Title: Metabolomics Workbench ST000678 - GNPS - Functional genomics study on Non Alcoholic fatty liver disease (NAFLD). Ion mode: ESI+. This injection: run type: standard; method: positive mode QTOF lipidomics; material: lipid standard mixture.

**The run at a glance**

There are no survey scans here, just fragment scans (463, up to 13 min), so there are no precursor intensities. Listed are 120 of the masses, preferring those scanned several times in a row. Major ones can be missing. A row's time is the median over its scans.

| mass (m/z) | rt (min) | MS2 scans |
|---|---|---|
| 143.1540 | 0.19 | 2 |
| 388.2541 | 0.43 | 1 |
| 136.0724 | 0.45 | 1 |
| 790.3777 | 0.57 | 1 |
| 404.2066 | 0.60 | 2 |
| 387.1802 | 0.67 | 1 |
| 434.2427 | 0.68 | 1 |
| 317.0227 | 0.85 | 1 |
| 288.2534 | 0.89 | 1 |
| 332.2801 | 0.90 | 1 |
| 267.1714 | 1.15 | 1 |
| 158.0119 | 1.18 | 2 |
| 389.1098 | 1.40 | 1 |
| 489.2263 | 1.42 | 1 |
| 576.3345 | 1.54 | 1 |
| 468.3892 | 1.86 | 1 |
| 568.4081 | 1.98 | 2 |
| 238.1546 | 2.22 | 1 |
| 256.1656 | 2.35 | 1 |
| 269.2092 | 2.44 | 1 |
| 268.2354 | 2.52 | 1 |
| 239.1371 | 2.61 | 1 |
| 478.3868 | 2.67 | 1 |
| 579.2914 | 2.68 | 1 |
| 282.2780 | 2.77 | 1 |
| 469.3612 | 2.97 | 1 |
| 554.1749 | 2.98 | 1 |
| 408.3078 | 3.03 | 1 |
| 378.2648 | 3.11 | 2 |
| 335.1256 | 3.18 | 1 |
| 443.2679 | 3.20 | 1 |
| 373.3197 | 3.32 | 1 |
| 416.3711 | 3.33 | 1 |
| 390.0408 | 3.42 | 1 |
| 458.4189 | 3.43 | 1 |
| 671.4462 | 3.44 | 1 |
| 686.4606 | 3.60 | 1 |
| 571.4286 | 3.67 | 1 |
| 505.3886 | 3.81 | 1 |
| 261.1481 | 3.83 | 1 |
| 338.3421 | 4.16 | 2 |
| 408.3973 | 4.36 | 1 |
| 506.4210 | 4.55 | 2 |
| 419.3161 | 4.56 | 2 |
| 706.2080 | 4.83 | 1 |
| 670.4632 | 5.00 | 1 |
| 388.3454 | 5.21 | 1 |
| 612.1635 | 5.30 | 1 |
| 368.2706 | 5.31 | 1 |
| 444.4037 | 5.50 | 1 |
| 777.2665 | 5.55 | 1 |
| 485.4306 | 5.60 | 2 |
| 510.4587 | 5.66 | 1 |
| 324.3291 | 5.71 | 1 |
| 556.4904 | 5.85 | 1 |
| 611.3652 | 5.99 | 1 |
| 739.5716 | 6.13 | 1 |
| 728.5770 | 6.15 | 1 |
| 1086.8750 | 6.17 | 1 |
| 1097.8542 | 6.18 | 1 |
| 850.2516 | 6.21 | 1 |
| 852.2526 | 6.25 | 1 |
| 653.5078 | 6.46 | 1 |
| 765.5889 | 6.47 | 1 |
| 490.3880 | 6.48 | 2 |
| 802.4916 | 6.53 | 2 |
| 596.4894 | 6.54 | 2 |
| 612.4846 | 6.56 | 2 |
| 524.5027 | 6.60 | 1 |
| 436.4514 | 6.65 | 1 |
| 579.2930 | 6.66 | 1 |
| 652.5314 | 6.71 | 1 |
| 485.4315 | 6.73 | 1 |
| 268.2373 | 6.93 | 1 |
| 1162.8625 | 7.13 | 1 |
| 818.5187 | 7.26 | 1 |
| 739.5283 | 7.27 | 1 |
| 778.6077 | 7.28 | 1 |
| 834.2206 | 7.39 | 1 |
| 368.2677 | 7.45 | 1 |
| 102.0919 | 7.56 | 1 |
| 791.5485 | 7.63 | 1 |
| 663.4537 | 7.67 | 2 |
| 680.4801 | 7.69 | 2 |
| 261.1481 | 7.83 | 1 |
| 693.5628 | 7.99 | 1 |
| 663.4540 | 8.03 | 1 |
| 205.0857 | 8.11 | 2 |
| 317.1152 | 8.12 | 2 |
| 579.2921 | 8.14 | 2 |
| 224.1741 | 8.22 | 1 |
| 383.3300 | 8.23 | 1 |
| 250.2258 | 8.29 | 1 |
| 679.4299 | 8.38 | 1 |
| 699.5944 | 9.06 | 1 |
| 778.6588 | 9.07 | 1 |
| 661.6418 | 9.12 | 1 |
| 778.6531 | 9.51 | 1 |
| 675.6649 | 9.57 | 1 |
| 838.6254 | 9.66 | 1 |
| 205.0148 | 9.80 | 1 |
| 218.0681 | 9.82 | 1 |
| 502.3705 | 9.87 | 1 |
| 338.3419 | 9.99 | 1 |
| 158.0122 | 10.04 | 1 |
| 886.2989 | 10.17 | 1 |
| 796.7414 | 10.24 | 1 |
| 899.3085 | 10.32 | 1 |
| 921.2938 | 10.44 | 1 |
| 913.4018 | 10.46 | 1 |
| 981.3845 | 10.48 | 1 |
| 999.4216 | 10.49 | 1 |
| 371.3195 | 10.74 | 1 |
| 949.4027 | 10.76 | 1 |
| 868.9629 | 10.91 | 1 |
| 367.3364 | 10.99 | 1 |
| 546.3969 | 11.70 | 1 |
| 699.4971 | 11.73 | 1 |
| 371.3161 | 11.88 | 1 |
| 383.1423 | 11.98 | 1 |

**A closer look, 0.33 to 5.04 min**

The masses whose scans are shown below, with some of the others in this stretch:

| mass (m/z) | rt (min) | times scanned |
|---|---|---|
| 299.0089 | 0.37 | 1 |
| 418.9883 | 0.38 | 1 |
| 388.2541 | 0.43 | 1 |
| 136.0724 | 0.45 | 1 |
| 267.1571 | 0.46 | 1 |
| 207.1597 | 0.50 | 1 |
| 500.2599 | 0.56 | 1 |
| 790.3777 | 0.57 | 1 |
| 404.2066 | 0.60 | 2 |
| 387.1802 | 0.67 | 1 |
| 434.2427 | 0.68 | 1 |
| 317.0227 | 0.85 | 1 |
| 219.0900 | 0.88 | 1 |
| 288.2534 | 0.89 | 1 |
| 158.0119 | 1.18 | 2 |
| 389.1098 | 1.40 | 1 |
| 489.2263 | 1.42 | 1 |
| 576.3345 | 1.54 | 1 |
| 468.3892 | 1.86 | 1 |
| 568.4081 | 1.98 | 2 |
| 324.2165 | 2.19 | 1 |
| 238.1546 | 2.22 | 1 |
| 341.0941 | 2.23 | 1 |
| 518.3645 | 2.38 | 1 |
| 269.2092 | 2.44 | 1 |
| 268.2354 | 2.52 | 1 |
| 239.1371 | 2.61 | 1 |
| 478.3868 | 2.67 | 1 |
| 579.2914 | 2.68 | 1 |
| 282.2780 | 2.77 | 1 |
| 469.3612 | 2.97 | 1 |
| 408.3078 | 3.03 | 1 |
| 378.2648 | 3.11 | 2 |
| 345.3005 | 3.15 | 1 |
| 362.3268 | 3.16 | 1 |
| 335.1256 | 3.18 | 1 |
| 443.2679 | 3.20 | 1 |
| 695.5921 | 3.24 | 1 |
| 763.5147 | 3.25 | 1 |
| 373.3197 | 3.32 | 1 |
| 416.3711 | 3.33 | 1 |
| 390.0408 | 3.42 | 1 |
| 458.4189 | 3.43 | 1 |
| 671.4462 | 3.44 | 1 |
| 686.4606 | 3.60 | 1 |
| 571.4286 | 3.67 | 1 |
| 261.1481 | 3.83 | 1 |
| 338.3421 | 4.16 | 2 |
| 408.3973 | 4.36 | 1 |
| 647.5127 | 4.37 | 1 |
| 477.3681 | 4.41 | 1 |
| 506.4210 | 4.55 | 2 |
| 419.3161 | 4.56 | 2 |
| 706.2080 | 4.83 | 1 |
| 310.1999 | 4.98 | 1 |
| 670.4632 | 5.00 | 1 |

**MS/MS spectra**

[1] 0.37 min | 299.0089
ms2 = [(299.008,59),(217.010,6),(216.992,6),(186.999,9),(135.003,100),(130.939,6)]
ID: Candidate ion formulas, none certain: C7H12N2O7PS+, score 0.10. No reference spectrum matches.

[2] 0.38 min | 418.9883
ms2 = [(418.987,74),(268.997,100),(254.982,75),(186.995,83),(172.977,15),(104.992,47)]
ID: Candidate ion formulas, none certain: C12H12N4O7PS2+, score 0.08. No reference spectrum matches.

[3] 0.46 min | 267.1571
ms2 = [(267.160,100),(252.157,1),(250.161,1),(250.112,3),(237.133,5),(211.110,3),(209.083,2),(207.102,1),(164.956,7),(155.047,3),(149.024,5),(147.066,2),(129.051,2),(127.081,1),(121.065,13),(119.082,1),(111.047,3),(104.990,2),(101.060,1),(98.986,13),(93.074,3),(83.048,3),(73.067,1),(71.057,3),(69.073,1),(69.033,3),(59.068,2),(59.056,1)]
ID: Best ion formula, uncertain: C15H23O4+. This spectrum alone may not be enough to confirm it.

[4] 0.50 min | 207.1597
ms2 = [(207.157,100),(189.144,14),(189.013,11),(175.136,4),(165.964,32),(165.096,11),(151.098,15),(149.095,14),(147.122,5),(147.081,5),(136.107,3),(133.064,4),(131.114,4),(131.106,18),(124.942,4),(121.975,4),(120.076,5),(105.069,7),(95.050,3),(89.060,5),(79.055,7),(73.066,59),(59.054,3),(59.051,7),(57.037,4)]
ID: Composition C10H23O4+; not identified further. This scan alone may not settle the call.

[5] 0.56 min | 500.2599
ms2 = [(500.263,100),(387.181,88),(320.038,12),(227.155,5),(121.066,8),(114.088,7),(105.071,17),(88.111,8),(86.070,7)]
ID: Small ions: 105.071 C8H9+, 88.111 C5H14N+, 86.070 C3H8N3+. No formula scored well. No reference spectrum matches.

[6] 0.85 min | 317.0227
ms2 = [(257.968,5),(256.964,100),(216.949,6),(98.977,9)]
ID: Reads as inorganic or metal-containing ion. Estimated probability 0.80.

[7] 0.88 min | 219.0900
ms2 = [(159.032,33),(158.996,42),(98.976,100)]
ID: Reads as metal adduct ion. Estimated probability 0.71.

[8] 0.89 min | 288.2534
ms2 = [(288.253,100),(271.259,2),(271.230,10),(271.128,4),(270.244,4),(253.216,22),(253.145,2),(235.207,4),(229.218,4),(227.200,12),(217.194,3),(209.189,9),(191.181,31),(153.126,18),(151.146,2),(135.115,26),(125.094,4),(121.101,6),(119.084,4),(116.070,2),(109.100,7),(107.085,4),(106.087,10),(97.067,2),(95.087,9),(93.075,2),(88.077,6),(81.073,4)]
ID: Composition C16H34NO3+; not identified further. Estimated probability 0.95.
Annotated peaks: 288.253: precursor; 270.244: C16H32NO2+ loss of H2O; 253.216: C16H29O2+ loss of H2O + NH3; 235.207: C16H27O+ loss of 2 H2O + NH3; 227.200: C14H27O2+ loss of C2H7NO; 217.194: C16H25+; 209.189: C14H25O+; 191.181: C14H23+; 153.126: C10H17O+; 121.101: C9H13+; 109.100: C8H13+; 107.085: C8H11+; 95.087: C7H11+

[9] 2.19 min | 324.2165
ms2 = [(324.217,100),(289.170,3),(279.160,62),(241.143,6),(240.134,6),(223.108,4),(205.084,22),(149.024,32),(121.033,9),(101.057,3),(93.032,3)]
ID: Composition C18H30NO4+; not identified further. Estimated probability 0.91. Likely class: Benzene and substituted derivatives.
Annotated peaks: 324.217: precursor; 279.160: C16H23O4+ loss of C2H7N; 241.143: C13H21O4+ loss of C5H9N; 149.024: C8H5O3+

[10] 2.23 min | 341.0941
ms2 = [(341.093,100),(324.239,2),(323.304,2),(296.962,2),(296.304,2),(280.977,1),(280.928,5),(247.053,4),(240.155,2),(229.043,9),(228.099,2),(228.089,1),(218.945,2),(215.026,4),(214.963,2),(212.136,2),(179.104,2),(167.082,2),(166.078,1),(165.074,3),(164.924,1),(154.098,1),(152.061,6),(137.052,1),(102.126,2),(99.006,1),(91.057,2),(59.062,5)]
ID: Likely formula C19H17O4P ([M+H]+, ion C19H18O4P+).

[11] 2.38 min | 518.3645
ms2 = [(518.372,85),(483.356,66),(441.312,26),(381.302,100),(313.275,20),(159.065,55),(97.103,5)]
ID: Best ion formula, uncertain: C27H52NO8+. This scan alone may not settle the call. Estimated probability 0.69.
Annotated peaks: 518.372: precursor; 313.275: C19H37O3+; 159.065: C7H11O4+

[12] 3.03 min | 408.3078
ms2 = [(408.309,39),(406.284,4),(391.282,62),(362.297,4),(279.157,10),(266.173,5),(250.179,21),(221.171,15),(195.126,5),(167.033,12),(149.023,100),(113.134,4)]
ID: Composition C24H42NO4+; not identified further. Estimated probability 0.99. Likely class: Benzene and substituted derivatives.
Annotated peaks: 408.309: precursor; 391.282: C24H39O4+ loss of NH3; 279.157: C16H23O4+; 266.173: C15H24NO3+; 250.179: C15H24NO2+; 167.033: C8H7O4+; 149.023: C8H5O3+

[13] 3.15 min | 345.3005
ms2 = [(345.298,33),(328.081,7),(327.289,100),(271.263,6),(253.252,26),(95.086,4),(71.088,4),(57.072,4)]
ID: Composition C20H41O4+; not identified further. Estimated probability 1.00. Likely class: Glycerolipids.
Annotated peaks: 345.298: precursor; 327.289: C20H39O3+ loss of H2O; 271.263: C17H35O2+ loss of C3H6O2; 253.252: C17H33O+ loss of C3H8O3; 95.086: C7H11+

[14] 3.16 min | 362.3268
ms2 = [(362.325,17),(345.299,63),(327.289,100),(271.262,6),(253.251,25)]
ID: Likely the lipid MG 17:0 (C20H40O4, [M+NH4]+). Estimated probability 0.83.
Annotated peaks: 362.325: precursor; 345.299: C20H41O4+ loss of NH3; 327.289: C20H39O3+ loss of H2O + NH3; 271.262: C17H35O2+ loss of C3H9NO2; 253.251: C17H33O+

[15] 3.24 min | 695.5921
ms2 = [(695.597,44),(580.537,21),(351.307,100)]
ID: Candidate ion formulas, none certain: C46H79O4+, score 0.16. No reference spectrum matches.

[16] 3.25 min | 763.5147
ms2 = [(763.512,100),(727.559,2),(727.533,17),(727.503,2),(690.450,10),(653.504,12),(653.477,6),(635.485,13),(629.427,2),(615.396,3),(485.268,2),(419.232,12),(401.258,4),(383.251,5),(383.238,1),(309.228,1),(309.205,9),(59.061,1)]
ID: Mass differences fit HCl to 727.533. Small ions: 59.061 C2H7N2+. No formula scored well. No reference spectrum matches.

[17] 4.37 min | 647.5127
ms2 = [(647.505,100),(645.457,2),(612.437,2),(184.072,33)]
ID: SM 30:1;O2, C35H71N2O6P, [M+H]+; sphingomyelin by its class-specific fragments.
Annotated peaks: 647.505: precursor; 184.072: C5H15NO4P+

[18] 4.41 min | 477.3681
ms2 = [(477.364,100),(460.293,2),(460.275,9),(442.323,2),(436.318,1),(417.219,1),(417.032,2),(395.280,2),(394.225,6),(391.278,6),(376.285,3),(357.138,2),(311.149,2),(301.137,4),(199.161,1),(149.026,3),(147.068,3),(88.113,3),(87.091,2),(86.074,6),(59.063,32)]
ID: Small ions: 88.113 C5H14N+, 87.091 C4H11N2+. No formula scored well. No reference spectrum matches.

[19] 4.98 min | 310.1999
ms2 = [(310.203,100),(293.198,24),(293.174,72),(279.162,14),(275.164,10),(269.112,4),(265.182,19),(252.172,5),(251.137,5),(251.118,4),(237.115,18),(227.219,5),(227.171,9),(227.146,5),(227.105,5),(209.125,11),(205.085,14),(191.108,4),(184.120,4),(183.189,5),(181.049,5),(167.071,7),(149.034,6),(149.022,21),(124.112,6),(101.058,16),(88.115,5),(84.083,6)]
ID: Best ion formula, uncertain: C17H28NO4+. Estimated probability 0.55.
Annotated peaks: 310.203: precursor; 293.174: C17H25O4+ loss of NH3; 275.164: C17H23O3+ loss of H2O + NH3; 265.182: C16H25O3+ loss of CH3NO; 191.108: C12H15O2+; 181.049: C9H9O4+; 167.071: C9H11O3+; 149.022: C8H5O3+; 124.112: C8H14N+; 101.058: C5H9O2+

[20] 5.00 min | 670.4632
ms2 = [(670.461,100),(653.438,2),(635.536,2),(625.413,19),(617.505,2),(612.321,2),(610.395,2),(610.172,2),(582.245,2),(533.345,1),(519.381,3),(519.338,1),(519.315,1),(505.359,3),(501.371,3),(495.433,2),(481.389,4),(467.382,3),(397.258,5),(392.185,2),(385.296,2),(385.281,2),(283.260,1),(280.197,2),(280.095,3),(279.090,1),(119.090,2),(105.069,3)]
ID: Mass differences fit NH3 to 653.438, C8H13NO5 to 467.382. No formula scored well. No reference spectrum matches.

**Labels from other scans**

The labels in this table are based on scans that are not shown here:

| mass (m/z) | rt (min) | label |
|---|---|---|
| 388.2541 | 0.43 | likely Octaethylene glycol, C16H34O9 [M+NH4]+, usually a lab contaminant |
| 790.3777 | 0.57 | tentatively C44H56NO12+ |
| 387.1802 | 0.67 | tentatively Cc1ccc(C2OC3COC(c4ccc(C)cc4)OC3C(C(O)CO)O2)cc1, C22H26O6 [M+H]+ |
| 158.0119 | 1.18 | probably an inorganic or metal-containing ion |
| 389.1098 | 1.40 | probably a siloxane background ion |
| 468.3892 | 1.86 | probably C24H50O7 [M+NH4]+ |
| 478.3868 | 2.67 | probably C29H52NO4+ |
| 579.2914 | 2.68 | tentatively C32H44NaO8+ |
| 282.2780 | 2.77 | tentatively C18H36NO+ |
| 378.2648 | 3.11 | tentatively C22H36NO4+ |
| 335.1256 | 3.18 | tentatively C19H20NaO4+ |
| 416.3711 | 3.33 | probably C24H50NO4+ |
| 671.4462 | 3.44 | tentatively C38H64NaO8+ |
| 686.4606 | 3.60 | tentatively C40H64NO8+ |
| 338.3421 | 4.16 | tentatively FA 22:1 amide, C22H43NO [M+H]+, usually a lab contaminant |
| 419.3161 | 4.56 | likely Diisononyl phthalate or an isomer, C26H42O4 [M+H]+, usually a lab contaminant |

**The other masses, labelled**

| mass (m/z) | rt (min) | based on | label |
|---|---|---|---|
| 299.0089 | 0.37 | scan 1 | unknown |
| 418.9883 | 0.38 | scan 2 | unknown |
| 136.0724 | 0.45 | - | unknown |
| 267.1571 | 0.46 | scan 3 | tentatively C15H23O4+ |
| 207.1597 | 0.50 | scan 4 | probably C10H23O4+ |
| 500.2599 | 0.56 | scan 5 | unknown |
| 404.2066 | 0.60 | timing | probably [M+NH4]+ of the molecule that gives 387.1802 (C22H26O6) |
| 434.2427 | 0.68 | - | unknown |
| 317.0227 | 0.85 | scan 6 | probably an inorganic or metal-containing ion |
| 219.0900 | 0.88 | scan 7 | probably a metal adduct ion |
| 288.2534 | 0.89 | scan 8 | C16H34NO3+ |
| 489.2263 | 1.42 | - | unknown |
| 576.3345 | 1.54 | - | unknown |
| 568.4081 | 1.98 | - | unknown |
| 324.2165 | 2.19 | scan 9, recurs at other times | C18H30NO4+ (perhaps background, or a peak's tail) |
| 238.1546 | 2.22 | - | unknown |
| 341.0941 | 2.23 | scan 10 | probably C19H17O4P [M+H]+ |
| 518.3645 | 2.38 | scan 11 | tentatively C27H52NO8+ |
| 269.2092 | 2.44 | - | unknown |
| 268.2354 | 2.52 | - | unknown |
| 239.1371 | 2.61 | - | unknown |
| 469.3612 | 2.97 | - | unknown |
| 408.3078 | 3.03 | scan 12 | C24H42NO4+ |
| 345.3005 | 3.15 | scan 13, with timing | probably [M+H]+ of the molecule that gives 362.3268 (likely MG 17:0) |
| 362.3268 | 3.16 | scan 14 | likely MG 17:0, C20H40O4 [M+NH4]+ |
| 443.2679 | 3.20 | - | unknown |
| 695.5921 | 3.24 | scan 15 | unknown |
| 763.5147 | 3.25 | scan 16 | unknown |
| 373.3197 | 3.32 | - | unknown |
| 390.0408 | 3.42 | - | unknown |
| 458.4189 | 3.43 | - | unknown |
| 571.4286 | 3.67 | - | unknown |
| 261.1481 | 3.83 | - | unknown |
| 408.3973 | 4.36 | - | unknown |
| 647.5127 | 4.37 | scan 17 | SM 30:1;O2, C35H71N2O6P [M+H]+ |
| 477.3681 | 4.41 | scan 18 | unknown |
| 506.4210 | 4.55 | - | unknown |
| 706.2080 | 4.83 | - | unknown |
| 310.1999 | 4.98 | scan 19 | tentatively C17H28NO4+ |
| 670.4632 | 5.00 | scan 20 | unknown |

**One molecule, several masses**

- At 0.67 min, 2 masses probably come from one molecule, tentatively Cc1ccc(C2OC3COC(c4ccc(C)cc4)OC3C(C(O)CO)O2)cc1 (C22H26O6): 387.1802 [M+H]+ and 404.2066 [M+NH4]+.
- At 3.16 min, 2 masses probably come from one molecule, likely MG 17:0 (C20H40O4): 362.3268 [M+NH4]+ and 345.3005 [M+H]+.